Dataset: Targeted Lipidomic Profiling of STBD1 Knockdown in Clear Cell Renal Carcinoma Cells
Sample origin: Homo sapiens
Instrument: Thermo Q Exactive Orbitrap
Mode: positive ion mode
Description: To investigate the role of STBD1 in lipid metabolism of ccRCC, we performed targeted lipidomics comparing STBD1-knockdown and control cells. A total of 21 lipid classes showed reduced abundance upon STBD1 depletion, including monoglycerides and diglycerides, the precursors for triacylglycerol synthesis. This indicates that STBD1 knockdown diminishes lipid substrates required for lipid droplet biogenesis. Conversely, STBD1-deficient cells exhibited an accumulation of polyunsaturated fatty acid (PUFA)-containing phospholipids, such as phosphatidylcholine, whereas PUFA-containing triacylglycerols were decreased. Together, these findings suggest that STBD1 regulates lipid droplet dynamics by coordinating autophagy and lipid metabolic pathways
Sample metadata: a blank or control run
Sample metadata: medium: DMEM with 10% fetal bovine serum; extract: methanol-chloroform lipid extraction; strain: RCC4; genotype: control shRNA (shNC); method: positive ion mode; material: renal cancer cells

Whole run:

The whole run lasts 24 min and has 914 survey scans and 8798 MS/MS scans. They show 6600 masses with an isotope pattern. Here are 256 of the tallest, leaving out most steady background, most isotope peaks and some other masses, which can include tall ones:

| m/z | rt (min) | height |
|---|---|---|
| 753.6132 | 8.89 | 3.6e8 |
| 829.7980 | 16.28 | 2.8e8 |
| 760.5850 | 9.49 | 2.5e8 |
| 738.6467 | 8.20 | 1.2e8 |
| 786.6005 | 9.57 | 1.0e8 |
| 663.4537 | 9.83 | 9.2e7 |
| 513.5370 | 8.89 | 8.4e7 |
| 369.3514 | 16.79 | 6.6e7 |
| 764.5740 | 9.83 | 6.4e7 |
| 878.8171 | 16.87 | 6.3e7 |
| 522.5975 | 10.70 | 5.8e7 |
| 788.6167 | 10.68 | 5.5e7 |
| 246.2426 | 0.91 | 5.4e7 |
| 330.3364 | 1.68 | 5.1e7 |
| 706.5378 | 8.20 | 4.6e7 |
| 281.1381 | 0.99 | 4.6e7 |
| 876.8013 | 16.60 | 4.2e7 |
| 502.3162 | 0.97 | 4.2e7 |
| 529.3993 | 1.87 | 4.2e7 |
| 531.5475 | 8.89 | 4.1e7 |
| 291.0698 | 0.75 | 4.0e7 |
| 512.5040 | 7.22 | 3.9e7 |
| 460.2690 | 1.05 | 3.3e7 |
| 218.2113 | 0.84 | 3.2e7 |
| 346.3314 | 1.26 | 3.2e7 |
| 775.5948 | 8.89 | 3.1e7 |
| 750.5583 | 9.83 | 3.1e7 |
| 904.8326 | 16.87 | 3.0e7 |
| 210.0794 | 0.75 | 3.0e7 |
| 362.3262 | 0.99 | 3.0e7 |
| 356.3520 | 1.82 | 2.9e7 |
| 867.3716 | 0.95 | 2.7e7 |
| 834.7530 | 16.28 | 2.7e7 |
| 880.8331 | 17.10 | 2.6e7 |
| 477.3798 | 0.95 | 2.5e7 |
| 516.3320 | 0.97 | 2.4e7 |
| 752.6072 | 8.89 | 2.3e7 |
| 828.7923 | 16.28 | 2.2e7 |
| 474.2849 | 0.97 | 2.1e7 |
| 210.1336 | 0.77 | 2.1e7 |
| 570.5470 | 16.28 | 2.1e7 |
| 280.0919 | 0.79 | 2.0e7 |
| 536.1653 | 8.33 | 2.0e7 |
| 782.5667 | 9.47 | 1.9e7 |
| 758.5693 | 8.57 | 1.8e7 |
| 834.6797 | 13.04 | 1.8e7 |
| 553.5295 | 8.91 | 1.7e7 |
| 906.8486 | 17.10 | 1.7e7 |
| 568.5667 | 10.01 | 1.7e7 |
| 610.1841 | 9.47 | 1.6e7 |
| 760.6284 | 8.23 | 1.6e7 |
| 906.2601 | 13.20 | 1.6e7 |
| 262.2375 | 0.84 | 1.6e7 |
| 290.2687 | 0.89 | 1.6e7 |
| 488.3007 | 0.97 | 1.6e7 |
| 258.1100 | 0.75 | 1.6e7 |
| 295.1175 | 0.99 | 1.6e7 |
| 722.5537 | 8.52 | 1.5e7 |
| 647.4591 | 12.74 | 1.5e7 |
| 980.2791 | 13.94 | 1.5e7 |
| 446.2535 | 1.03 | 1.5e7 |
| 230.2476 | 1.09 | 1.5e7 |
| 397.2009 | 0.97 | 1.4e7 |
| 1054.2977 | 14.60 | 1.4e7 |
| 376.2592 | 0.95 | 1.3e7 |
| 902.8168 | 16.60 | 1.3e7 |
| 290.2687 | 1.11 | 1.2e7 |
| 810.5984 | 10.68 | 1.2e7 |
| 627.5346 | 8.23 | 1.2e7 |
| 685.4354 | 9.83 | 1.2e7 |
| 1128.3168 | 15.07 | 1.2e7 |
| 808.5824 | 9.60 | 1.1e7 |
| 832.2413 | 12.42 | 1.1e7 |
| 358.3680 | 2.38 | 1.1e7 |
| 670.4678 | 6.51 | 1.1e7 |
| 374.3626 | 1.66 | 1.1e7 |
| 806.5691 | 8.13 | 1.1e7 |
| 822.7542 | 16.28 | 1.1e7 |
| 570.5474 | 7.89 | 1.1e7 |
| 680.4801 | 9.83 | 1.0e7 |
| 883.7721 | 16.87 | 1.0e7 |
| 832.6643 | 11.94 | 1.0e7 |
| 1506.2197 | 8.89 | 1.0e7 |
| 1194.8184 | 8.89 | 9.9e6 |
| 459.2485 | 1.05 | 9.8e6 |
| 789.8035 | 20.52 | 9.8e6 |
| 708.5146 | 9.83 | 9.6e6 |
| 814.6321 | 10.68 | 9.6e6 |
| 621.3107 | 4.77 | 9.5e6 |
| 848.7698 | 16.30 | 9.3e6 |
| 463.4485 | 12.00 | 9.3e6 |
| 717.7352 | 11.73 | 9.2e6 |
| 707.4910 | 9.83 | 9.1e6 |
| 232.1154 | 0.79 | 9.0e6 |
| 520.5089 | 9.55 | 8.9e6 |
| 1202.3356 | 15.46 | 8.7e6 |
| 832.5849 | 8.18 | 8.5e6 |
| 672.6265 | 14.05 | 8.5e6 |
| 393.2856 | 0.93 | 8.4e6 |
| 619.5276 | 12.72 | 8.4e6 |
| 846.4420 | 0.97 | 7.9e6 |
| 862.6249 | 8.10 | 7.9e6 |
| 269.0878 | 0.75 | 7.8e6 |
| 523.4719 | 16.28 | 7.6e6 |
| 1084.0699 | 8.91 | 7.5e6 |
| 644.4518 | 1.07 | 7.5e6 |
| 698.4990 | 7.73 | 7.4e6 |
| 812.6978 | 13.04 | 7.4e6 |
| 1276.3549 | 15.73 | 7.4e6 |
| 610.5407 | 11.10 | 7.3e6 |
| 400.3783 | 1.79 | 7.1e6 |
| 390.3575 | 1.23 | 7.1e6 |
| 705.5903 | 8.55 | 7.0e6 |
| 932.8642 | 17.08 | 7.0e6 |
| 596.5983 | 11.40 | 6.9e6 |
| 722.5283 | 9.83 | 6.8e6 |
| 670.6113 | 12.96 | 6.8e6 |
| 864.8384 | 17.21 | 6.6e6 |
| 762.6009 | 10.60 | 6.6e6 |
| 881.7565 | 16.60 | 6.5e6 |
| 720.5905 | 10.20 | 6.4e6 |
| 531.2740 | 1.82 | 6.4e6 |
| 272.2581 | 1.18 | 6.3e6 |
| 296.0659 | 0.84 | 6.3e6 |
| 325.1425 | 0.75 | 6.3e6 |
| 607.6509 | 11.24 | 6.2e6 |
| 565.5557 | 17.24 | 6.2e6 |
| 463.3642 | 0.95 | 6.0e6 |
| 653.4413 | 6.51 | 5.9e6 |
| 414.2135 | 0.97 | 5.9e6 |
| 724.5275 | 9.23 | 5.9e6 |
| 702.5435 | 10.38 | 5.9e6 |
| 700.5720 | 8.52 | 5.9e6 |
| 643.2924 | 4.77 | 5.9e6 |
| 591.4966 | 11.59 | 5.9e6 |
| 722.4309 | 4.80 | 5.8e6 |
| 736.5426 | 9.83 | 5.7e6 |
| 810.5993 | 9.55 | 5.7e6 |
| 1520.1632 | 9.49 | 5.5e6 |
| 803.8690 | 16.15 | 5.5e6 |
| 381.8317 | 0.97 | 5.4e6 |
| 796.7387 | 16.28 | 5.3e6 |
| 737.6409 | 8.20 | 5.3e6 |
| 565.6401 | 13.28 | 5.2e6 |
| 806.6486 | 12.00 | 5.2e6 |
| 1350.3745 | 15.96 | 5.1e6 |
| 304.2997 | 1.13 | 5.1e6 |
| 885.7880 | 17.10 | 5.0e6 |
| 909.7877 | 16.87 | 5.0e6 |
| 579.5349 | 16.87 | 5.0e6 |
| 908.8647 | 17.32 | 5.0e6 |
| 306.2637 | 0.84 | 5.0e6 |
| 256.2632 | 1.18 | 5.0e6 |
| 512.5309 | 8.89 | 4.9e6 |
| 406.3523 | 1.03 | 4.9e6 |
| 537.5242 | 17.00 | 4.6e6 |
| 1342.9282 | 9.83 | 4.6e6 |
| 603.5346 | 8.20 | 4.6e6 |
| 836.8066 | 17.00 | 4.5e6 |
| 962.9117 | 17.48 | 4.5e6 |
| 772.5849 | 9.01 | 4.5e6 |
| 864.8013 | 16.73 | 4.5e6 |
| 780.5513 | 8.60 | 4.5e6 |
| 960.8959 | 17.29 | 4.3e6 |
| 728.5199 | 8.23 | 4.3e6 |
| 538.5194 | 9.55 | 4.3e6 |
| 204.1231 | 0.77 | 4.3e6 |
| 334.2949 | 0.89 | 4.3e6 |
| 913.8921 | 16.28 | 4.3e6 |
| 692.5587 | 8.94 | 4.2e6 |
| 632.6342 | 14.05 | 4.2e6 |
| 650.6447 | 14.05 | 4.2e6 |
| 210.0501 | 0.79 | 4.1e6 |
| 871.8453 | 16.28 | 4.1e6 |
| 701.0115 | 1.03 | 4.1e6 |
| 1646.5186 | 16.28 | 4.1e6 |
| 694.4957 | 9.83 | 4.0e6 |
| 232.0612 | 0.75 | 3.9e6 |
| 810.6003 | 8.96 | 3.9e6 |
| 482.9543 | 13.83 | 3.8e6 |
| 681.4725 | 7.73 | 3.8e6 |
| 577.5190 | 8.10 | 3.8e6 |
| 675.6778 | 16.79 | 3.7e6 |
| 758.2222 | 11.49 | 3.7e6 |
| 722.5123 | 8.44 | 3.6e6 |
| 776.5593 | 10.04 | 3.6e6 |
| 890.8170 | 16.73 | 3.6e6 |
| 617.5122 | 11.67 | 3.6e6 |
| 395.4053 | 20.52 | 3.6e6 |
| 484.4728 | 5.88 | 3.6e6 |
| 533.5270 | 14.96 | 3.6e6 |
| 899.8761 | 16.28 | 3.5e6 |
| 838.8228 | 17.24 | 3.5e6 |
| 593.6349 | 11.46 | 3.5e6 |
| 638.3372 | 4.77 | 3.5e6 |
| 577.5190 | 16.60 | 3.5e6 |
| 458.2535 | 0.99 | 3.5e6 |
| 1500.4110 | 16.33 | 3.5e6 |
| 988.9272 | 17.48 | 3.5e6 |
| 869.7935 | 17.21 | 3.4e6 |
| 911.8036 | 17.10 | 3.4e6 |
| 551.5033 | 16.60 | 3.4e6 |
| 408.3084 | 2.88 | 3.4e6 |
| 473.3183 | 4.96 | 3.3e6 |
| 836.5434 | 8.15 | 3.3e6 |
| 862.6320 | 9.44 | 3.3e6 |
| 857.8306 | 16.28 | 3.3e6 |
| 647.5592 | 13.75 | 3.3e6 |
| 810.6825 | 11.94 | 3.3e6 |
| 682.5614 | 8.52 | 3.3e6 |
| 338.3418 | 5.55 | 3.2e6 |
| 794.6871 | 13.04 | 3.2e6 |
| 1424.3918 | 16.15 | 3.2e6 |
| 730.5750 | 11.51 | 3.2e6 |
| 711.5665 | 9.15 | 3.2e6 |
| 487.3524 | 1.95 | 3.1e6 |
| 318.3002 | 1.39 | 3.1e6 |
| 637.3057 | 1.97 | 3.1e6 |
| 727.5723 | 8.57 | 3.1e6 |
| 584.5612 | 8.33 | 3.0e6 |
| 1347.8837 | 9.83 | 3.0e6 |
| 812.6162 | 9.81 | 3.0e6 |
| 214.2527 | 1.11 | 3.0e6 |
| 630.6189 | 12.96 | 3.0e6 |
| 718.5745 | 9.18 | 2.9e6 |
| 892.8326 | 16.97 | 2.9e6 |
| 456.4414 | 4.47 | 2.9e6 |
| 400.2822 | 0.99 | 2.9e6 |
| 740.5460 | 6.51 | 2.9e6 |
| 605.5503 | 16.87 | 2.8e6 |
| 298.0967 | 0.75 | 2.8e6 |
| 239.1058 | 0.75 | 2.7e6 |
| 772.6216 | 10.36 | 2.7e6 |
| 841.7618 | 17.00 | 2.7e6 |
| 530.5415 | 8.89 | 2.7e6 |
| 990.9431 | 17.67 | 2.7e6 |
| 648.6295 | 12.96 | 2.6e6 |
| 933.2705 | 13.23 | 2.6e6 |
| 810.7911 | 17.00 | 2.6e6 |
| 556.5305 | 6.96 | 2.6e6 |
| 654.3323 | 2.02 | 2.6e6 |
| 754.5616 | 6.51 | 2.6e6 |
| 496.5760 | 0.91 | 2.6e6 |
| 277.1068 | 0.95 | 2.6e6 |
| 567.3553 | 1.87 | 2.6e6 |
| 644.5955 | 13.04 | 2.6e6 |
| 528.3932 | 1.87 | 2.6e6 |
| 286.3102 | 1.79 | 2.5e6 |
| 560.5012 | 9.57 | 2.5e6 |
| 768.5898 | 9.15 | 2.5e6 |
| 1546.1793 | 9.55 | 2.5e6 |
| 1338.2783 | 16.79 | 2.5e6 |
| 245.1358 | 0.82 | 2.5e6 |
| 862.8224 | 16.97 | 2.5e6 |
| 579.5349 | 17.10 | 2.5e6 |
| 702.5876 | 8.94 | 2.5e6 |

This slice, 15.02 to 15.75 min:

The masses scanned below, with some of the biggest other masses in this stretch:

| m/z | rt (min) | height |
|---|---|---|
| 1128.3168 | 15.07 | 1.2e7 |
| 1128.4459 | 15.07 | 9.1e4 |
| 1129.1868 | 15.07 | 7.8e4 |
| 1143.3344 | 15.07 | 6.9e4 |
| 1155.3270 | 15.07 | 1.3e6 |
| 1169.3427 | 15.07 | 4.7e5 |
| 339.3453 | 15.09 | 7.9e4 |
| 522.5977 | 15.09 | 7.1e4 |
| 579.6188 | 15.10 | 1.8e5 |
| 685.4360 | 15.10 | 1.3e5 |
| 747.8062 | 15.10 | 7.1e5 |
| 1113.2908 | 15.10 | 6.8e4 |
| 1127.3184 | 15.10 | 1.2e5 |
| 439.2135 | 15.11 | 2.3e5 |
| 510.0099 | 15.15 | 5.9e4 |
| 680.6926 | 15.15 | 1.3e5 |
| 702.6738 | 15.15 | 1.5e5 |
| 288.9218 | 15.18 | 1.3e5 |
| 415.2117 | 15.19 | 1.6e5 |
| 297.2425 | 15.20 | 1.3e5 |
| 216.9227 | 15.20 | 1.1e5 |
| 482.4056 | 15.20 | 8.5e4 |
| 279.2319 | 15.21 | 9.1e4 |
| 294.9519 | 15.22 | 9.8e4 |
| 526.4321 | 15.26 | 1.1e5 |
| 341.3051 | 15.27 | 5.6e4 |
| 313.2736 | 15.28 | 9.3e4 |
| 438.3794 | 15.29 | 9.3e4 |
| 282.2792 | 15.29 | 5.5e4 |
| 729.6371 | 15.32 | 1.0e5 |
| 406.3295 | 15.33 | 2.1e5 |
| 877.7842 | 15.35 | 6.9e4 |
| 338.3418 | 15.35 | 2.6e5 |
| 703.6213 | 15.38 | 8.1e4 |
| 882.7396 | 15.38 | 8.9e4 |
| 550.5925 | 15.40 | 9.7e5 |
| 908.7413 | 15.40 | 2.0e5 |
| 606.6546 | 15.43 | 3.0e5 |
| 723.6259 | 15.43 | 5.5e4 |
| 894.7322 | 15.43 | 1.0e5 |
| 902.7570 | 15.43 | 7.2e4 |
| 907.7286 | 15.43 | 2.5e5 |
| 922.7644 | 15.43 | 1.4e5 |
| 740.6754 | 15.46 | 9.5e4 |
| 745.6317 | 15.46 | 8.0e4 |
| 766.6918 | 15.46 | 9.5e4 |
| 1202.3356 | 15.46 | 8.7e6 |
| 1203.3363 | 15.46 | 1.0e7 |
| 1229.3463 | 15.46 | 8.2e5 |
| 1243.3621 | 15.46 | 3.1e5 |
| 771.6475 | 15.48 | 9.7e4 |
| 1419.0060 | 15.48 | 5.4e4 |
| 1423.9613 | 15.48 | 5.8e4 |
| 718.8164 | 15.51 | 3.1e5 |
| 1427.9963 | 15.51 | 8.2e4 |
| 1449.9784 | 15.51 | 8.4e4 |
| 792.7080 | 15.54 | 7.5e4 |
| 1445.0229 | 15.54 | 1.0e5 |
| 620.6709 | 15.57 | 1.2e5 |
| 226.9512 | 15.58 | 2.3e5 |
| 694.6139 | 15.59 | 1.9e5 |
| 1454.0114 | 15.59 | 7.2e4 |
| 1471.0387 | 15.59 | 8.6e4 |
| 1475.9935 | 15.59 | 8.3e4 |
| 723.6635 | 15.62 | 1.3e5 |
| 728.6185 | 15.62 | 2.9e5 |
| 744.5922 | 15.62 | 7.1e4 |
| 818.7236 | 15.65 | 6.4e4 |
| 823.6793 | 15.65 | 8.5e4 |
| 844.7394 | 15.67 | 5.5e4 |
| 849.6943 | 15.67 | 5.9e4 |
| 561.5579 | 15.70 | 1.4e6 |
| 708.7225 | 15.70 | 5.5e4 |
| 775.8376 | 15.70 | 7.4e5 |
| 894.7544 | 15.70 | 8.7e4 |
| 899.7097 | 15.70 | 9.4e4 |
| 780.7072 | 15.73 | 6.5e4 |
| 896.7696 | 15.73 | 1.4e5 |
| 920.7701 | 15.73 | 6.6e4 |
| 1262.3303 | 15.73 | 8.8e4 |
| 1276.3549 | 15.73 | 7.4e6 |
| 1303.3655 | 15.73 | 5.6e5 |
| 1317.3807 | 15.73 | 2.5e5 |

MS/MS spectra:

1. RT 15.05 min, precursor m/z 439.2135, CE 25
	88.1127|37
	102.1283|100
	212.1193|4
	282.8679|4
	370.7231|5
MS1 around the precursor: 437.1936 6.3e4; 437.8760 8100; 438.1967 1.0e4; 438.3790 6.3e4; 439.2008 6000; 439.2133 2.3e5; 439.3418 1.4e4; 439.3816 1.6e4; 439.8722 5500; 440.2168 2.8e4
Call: Low-mass fragments fit 102.1283 C6H16N+, 88.1127 C5H14N+.

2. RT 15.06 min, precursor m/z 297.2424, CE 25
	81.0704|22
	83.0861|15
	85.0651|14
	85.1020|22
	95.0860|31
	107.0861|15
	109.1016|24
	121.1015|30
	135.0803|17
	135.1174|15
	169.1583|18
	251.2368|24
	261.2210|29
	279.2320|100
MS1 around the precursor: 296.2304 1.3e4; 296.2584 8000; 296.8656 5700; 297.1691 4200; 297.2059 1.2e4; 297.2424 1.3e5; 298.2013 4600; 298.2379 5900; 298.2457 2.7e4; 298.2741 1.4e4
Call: The ion is C18H33O3+. (p = 1.00).
Assigned peaks: 81.0704 = C6H9+; 83.0861 = C6H11+; 85.0651 = C5H9O+; 85.1020 = C6H13+; 95.0860 = C7H11+; 107.0861 = C8H11+; 109.1016 = C8H13+; 121.1015 = C9H13+; 135.0803 = C9H11O+; 135.1174 = C10H15+

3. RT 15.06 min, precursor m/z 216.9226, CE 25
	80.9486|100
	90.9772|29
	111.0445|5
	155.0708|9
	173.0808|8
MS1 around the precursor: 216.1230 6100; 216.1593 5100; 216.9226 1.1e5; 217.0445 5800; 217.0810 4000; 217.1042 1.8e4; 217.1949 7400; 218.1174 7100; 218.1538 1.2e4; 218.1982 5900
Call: Likely salt cluster ion: C2H2O4ClNa4+. (p = 0.97)

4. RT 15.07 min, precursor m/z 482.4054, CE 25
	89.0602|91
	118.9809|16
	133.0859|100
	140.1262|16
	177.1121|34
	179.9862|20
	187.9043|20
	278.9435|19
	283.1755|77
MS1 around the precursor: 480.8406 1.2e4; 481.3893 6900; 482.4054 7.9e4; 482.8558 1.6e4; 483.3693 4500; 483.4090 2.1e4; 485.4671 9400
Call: [M+NH4]+ of C25H52O7; a weak lead is CCCCCCCCCCCCCOCCOCCOCCOCCOCCOCCO or something close to it. (p = 0.52). Class: Organooxygen compounds.
Candidates for C25H52O7 [M+NH4]+, with the chance of each: CCCCCCCCCCCCCOCCOCCOCCOCCOCCOCCO 0.31; not listed 0.69
Assigned peaks: 283.1755 = C12H27O7+

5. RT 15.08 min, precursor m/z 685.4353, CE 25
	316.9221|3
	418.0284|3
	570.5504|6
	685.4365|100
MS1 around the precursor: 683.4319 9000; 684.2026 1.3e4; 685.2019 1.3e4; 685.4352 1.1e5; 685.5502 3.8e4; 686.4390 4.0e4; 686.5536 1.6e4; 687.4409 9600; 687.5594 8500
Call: The ion is C42H63NaO4P+. This ion alone may not settle the call.

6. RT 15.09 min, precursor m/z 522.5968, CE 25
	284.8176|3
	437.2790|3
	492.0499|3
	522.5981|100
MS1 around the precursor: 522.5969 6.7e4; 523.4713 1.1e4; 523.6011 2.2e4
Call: Best ion formula, uncertain: C36H76N+.

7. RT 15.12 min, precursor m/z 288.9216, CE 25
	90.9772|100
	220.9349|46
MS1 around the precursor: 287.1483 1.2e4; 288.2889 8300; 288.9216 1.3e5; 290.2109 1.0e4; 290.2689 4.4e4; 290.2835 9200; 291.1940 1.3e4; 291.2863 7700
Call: Likely inorganic or metal-containing ion. (p = 0.65)

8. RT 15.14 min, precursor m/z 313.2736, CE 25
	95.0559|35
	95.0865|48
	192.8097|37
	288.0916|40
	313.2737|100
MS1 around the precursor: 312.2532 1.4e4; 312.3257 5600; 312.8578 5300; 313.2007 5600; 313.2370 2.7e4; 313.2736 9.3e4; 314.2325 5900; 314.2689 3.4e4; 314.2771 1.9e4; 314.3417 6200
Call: The ion is C19H37O3+.

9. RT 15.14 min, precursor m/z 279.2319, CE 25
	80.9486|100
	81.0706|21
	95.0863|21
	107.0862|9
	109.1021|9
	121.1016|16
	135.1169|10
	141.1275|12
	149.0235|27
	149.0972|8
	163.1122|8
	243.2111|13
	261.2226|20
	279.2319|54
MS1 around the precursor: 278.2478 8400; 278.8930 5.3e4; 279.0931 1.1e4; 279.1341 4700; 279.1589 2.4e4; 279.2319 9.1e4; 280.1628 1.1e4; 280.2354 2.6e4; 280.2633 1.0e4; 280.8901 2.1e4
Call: The ion is C18H31O2+. The spectrum may be mixed.

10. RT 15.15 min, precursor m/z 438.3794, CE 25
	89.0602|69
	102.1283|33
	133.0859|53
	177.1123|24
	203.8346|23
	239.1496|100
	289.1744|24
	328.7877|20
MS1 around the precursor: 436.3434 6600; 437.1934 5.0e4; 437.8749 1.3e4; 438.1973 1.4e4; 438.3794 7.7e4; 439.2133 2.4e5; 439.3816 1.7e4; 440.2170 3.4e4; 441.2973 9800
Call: Best ion formula, uncertain: C23H52NO6+. (p = 0.86). Class: Organooxygen compounds.
Assigned peaks: 239.1496 = C10H23O6+

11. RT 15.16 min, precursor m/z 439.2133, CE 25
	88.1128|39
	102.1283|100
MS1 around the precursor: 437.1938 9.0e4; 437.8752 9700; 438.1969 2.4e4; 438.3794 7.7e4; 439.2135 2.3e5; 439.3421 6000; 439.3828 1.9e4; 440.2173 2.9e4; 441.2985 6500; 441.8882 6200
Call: Ranked ion formulas (unconfirmed): C27H27N4O2+ 0.25. Low-mass fragments fit 102.1283 C6H16N+, 88.1128 C5H14N+.

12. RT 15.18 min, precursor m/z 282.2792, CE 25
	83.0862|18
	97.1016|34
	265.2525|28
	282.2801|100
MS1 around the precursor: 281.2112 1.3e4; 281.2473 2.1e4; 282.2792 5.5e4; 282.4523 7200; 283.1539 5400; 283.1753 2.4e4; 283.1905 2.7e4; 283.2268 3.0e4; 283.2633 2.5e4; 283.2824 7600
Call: The ion is C18H36NO+. (p = 1.00).
Assigned peaks: 83.0862 = C6H11+; 97.1016 = C7H13+; 282.2801 = C18H36NO+ precursor

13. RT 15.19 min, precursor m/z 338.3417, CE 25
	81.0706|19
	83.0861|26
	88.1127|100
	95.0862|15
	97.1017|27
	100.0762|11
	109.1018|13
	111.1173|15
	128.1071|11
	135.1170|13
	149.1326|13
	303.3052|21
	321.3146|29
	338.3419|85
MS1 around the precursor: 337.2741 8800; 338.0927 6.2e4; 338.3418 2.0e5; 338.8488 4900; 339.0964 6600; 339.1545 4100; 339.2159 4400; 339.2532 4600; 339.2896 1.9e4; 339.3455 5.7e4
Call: Likely the lipid FA 22:1 amide (C22H43NO, [M+H]+). (p = 0.82).
Assigned peaks: 81.0706 = C6H9+; 83.0861 = C6H11+; 88.1127 = C5H14N+; 95.0862 = C7H11+; 97.1017 = C7H13+; 100.0762 = C5H10NO+; 109.1018 = C8H13+; 111.1173 = C8H15+; 128.1071 = C7H14NO+; 135.1170 = C10H15+; 149.1326 = C11H17+; 303.3052 = C22H39+; 338.3419 = C22H44NO+ precursor

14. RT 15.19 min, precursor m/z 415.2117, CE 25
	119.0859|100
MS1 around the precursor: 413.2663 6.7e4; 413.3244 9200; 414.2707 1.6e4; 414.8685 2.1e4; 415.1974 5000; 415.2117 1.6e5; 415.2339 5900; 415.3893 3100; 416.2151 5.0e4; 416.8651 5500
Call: Best ion formula, uncertain: C24H31O6+. (p = 0.71).
Candidates for C24H30O6 [M+H]+, with the chance of each: Dimethyldibenzylidene sorbitol, Cc1ccc(C2OC3COC(c4ccc(C)c(C)c4)OC3C(C(O)CO)O2)cc1C 0.23; CCc1ccc(C2OC3COC(c4ccc(CC)cc4)OC3C(C(O)CO)O2)cc1 0.07; not listed 0.70
Assigned peaks: 119.0859 = C9H11+

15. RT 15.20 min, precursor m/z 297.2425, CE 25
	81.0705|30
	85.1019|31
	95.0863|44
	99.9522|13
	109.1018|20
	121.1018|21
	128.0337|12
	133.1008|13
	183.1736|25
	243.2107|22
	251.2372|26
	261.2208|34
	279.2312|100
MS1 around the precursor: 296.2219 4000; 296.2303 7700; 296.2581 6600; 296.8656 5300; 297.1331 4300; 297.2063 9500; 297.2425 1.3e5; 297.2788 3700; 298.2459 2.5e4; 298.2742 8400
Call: The ion is C18H33O3+.

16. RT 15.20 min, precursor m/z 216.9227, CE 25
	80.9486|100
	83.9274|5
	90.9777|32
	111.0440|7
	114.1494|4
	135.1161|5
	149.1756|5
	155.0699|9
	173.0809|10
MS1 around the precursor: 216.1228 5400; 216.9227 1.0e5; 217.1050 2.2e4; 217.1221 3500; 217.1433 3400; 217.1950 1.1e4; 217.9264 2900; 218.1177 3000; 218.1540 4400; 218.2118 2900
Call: Likely salt cluster ion: C2H2O4ClNa4+. (p = 0.97)

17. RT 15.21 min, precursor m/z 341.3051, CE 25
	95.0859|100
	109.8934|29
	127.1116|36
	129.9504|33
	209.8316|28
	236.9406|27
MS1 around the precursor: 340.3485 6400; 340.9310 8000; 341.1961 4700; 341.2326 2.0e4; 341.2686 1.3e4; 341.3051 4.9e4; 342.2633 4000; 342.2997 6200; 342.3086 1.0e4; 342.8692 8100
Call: Best ion formula, uncertain: C21H41O3+. (p = 0.89).
Assigned peaks: 95.0859 = C7H11+; 127.1116 = C8H15O+

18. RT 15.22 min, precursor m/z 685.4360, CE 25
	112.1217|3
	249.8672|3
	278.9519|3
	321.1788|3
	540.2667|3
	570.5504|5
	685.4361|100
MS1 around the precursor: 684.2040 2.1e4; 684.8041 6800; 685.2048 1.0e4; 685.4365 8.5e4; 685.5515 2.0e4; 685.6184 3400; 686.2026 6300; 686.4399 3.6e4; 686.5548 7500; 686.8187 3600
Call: The ion is C42H63NaO4P+. This ion alone may not settle the call.

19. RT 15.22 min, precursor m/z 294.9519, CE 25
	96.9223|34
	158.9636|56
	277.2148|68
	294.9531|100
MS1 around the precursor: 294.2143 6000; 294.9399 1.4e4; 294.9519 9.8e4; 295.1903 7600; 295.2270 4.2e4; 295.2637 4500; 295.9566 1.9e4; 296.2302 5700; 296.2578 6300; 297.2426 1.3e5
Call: Likely inorganic or metal-containing ion. (p = 0.80)

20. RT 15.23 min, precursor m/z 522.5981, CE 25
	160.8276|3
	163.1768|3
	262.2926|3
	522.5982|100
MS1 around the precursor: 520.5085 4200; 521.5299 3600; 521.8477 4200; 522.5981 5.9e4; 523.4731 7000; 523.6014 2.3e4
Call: Best ion formula, uncertain: C36H76N+.

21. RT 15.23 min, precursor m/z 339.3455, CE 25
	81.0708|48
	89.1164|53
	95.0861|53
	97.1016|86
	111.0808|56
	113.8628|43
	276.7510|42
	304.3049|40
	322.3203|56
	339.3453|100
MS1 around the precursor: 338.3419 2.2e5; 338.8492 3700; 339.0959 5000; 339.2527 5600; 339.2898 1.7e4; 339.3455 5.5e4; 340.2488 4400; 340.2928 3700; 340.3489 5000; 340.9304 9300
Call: The ion is C22H44NO+. (p = 0.97) Class: Fatty Acyls. The selected precursor is its M+1 isotope peak.

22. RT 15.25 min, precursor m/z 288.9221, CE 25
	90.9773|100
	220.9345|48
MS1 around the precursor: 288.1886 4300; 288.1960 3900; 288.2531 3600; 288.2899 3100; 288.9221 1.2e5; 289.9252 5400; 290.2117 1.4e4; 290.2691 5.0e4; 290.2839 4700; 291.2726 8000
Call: Likely inorganic or metal-containing ion. (p = 0.65)

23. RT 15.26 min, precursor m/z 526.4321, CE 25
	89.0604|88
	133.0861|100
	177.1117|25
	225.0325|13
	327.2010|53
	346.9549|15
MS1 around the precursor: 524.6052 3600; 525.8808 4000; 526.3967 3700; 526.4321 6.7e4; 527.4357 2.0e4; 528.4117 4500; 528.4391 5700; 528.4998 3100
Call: Best ion formula, uncertain: C27H60NO8+. The call may need more than this one scan. (p = 0.67).
Candidates for C27H56O8 [M+NH4]+, with the chance of each: CCCCCCCCCCCCCOCCOCCOCCOCCOCCOCCOCCO 0.11; CC(C)CCCCCCCCCCOCCOCCOCCOCCOCCOCCOCCO 0.09; not listed 0.80

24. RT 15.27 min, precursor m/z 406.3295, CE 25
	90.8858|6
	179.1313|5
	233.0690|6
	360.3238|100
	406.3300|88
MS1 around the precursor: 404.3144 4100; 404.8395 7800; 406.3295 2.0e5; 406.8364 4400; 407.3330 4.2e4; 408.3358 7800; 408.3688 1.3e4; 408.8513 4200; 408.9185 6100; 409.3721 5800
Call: Best ion formula, uncertain: C23H45NNaO3+. A better scan would help confirm this.

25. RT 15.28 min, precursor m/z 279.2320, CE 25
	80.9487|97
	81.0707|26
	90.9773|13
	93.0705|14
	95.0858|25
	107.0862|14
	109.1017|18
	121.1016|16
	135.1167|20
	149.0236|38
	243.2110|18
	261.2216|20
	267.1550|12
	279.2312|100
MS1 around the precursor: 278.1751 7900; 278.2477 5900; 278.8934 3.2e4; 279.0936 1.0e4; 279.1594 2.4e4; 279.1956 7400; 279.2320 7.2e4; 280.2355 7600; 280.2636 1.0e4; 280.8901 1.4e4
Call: Low-mass fragments fit 121.1016 C9H13+, 109.1017 C8H13+, 107.0862 C8H11+, 95.0858 C7H11+, 93.0705 C7H9+, 81.0707 C6H9+. The spectrum may be mixed.

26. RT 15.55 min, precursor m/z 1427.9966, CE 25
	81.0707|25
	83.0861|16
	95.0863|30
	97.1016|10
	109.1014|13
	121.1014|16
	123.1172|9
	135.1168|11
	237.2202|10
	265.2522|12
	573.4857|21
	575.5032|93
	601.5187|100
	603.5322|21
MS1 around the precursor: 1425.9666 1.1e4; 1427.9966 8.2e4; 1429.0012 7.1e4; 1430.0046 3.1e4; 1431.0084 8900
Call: The ion is C79H145O17P2+. Some main peaks are unassigned, so the spectrum may be mixed.

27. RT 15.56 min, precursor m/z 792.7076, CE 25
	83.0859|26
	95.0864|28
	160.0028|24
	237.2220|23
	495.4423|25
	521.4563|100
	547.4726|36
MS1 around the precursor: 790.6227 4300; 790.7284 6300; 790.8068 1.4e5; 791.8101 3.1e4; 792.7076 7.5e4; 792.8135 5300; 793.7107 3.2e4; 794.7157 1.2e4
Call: [M+NH4]+ of TG 46:2, C49H90O6 (rule-based lipid annotation).
Assigned peaks: 83.0859 = C6H11+; 95.0864 = C7H11+; 237.2220 = C16H29O+; 495.4423 = C31H59O4+

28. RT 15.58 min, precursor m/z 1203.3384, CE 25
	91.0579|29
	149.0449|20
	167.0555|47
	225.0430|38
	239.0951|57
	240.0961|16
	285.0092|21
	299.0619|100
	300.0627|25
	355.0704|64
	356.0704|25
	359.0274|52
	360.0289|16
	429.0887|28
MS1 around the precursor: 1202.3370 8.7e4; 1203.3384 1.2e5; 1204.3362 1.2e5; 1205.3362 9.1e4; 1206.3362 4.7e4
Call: Likely siloxane background ion. (p = 0.95)

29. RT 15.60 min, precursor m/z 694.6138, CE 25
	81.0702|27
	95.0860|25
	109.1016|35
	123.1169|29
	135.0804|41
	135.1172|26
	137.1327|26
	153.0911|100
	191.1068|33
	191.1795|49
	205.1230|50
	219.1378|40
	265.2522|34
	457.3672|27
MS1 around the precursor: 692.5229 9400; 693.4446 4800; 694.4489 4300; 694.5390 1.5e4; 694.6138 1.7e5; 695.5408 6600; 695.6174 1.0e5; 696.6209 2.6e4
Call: Likely formula C46H76O3 ([M+NH4]+, ion C46H80NO3+). (p = 0.90).
Candidates for C46H76O3 [M+NH4]+, with the chance of each: CCCCCCCCCCCCCCCCCC(=O)Oc1cc2c(c(C)c1C)OC(C)(CCC=C(C)CCC=C(C)CCC=C(C)C)CC2 (in silico) 0.11; not listed 0.89
Assigned peaks: 81.0702 = C6H9+; 95.0860 = C7H11+; 109.1016 = C8H13+; 123.1169 = C9H15+; 135.0804 = C9H11O+; 135.1172 = C10H15+; 137.1327 = C10H17+; 153.0911 = C9H13O2+; 191.1068 = C12H15O2+; 191.1795 = C14H23+; 205.1230 = C13H17O2+

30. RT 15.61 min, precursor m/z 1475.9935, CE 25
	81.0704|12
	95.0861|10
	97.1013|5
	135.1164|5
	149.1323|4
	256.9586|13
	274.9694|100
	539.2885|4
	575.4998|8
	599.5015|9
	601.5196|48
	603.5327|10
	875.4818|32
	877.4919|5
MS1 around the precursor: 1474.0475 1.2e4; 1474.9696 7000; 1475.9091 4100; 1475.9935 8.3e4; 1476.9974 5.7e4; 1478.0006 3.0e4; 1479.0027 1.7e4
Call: Best ion formula, uncertain: C81H146NaO17P2+.

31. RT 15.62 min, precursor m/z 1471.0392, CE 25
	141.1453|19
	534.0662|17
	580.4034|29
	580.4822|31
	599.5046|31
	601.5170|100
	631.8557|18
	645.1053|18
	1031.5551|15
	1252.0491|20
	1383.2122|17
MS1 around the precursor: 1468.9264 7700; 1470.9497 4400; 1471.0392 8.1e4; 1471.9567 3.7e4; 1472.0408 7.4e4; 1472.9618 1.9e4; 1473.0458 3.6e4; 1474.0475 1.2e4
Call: Elutes with scan 30, and together they fit one molecule, C81H146O17P2, as [M+Na]+ there and [M+NH4]+ here. The ion is then C81H150NO17P2+.

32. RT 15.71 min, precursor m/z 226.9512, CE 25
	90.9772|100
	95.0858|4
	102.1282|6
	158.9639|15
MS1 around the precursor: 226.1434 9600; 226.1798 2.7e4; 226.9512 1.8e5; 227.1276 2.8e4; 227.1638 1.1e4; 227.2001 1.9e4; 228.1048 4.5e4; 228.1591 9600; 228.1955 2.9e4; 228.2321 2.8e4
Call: Likely salt cluster ion. (p = 0.97)

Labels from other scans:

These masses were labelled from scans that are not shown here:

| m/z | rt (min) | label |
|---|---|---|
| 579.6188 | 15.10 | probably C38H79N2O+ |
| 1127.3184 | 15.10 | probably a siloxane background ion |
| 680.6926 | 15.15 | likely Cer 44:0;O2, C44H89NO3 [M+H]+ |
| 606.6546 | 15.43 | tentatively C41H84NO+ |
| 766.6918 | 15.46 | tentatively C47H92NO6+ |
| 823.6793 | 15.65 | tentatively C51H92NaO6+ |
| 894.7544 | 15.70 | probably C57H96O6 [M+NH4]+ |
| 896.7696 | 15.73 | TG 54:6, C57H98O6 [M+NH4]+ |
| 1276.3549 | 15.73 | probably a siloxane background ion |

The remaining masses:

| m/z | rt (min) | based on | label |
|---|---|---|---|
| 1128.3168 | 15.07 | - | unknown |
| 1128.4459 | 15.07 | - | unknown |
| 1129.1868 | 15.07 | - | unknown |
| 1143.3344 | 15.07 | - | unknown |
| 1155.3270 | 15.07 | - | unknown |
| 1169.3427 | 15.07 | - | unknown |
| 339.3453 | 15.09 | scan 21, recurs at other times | perhaps an isotope peak of C22H44NO+ (perhaps background, or a peak's tail) |
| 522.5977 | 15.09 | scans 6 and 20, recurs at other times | tentatively C36H76N+ (perhaps background, or a peak's tail) |
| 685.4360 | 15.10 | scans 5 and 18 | probably C42H63NaO4P+ |
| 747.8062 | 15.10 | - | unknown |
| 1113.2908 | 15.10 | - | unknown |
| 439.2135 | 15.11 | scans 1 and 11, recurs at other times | unknown (perhaps background, or a peak's tail) |
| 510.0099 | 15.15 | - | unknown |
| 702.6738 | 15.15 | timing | probably [M+Na]+ of the molecule that gives 680.6926 (likely Cer 44:0;O2) |
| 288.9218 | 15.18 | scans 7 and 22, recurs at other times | probably an inorganic or metal-containing ion (perhaps background, or a peak's tail) |
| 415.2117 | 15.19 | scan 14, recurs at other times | tentatively C24H31O6+ (perhaps background, or a peak's tail) |
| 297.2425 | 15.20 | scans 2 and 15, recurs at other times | C18H33O3+ (perhaps background, or a peak's tail) |
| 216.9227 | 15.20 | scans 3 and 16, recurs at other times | probably a salt cluster ion (perhaps background, or a peak's tail) |
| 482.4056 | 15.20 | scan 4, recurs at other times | tentatively CCCCCCCCCCCCCOCCOCCOCCOCCOCCOCCO or an isomer, C25H52O7 [M+NH4]+, usually a lab contaminant (perhaps background, or a peak's tail) |
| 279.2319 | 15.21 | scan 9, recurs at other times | probably C18H31O2+ (the spectrum may be mixed) (perhaps background, or a peak's tail) |
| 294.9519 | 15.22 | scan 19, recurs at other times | probably an inorganic or metal-containing ion (perhaps background, or a peak's tail) |
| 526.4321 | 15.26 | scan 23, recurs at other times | tentatively C27H60NO8+ (perhaps background, or a peak's tail) |
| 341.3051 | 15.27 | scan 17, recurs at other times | tentatively C21H41O3+ (perhaps background, or a peak's tail) |
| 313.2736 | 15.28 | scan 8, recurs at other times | probably C19H37O3+ (perhaps background, or a peak's tail) |
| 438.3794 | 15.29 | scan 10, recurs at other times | tentatively C23H52NO6+ (perhaps background, or a peak's tail) |
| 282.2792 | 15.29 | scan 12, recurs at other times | C18H36NO+ (perhaps background, or a peak's tail) |
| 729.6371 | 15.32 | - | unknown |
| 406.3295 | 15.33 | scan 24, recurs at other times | tentatively C23H45NNaO3+ (perhaps background, or a peak's tail) |
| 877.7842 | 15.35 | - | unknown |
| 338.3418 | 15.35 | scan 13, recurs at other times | likely FA 22:1 amide, C22H43NO [M+H]+, usually a lab contaminant (perhaps background, or a peak's tail) |
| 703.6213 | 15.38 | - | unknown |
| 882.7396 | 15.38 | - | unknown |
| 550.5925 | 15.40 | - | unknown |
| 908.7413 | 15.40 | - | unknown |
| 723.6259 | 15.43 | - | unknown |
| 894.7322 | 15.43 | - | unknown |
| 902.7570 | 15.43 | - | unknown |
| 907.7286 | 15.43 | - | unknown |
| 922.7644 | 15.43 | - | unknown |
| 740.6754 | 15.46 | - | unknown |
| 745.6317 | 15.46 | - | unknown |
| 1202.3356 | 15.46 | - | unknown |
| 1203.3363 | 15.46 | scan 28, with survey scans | probably an isotope peak of 1202.3356 |
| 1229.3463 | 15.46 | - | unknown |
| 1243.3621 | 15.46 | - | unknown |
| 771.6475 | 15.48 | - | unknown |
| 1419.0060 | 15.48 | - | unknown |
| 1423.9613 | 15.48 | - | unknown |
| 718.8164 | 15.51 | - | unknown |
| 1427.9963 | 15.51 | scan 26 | probably C79H145O17P2+ (the spectrum may be mixed), which with 1449.9784 and 1445.0229 fits [M+H]+ of C79H144O17P2 |
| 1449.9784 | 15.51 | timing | probably [M+Na]+ of the molecule that gives 1427.9963 (C79H144O17P2) |
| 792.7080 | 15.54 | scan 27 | TG 46:2, C49H90O6 [M+NH4]+ |
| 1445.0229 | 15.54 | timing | probably [M+NH4]+ of the molecule that gives 1427.9963 (C79H144O17P2) |
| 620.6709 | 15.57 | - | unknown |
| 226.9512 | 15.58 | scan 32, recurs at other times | probably a salt cluster ion (perhaps background, or a peak's tail) |
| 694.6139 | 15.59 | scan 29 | probably C46H76O3 [M+NH4]+ |
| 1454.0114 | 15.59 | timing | probably [M+H]+ of the molecule that gives 1471.0387 (tentatively C81H146O17P2) |
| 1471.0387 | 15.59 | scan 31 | tentatively C81H150NO17P2+ (the spectrum may be mixed), which with 1454.0114 and 1475.9935 fits [M+NH4]+ of C81H146O17P2 |
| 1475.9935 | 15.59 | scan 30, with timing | probably [M+Na]+ of the molecule that gives 1471.0387 (tentatively C81H146O17P2) |
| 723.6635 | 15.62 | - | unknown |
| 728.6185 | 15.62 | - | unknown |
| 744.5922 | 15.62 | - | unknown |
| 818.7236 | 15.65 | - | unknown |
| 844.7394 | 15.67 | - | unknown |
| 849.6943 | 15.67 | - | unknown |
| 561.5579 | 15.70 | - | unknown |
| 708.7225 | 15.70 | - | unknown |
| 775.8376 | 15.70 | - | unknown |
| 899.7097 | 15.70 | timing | probably [M+Na]+ of the molecule that gives 894.7544 (C57H96O6) |
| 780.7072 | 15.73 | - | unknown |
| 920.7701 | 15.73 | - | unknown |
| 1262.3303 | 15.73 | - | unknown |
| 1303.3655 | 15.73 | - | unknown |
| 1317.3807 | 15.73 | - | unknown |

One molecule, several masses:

- At 15.15 min, 2 masses probably come from one molecule, likely Cer 44:0;O2 (C44H89NO3): 680.6926 [M+H]+ and 702.6738 [M+Na]+.
- At 15.51 min, 3 masses probably come from one molecule, C79H144O17P2: 1427.9963 [M+H]+, 1449.9784 [M+Na]+ and 1445.0229 [M+NH4]+.
- At 15.59 min, 3 masses probably come from one molecule, C81H146O17P2: 1471.0387 [M+NH4]+, 1454.0114 [M+H]+ and 1475.9935 [M+Na]+.
- At 15.70 min, 2 masses probably come from one molecule, C57H96O6: 894.7544 [M+NH4]+ and 899.7097 [M+Na]+.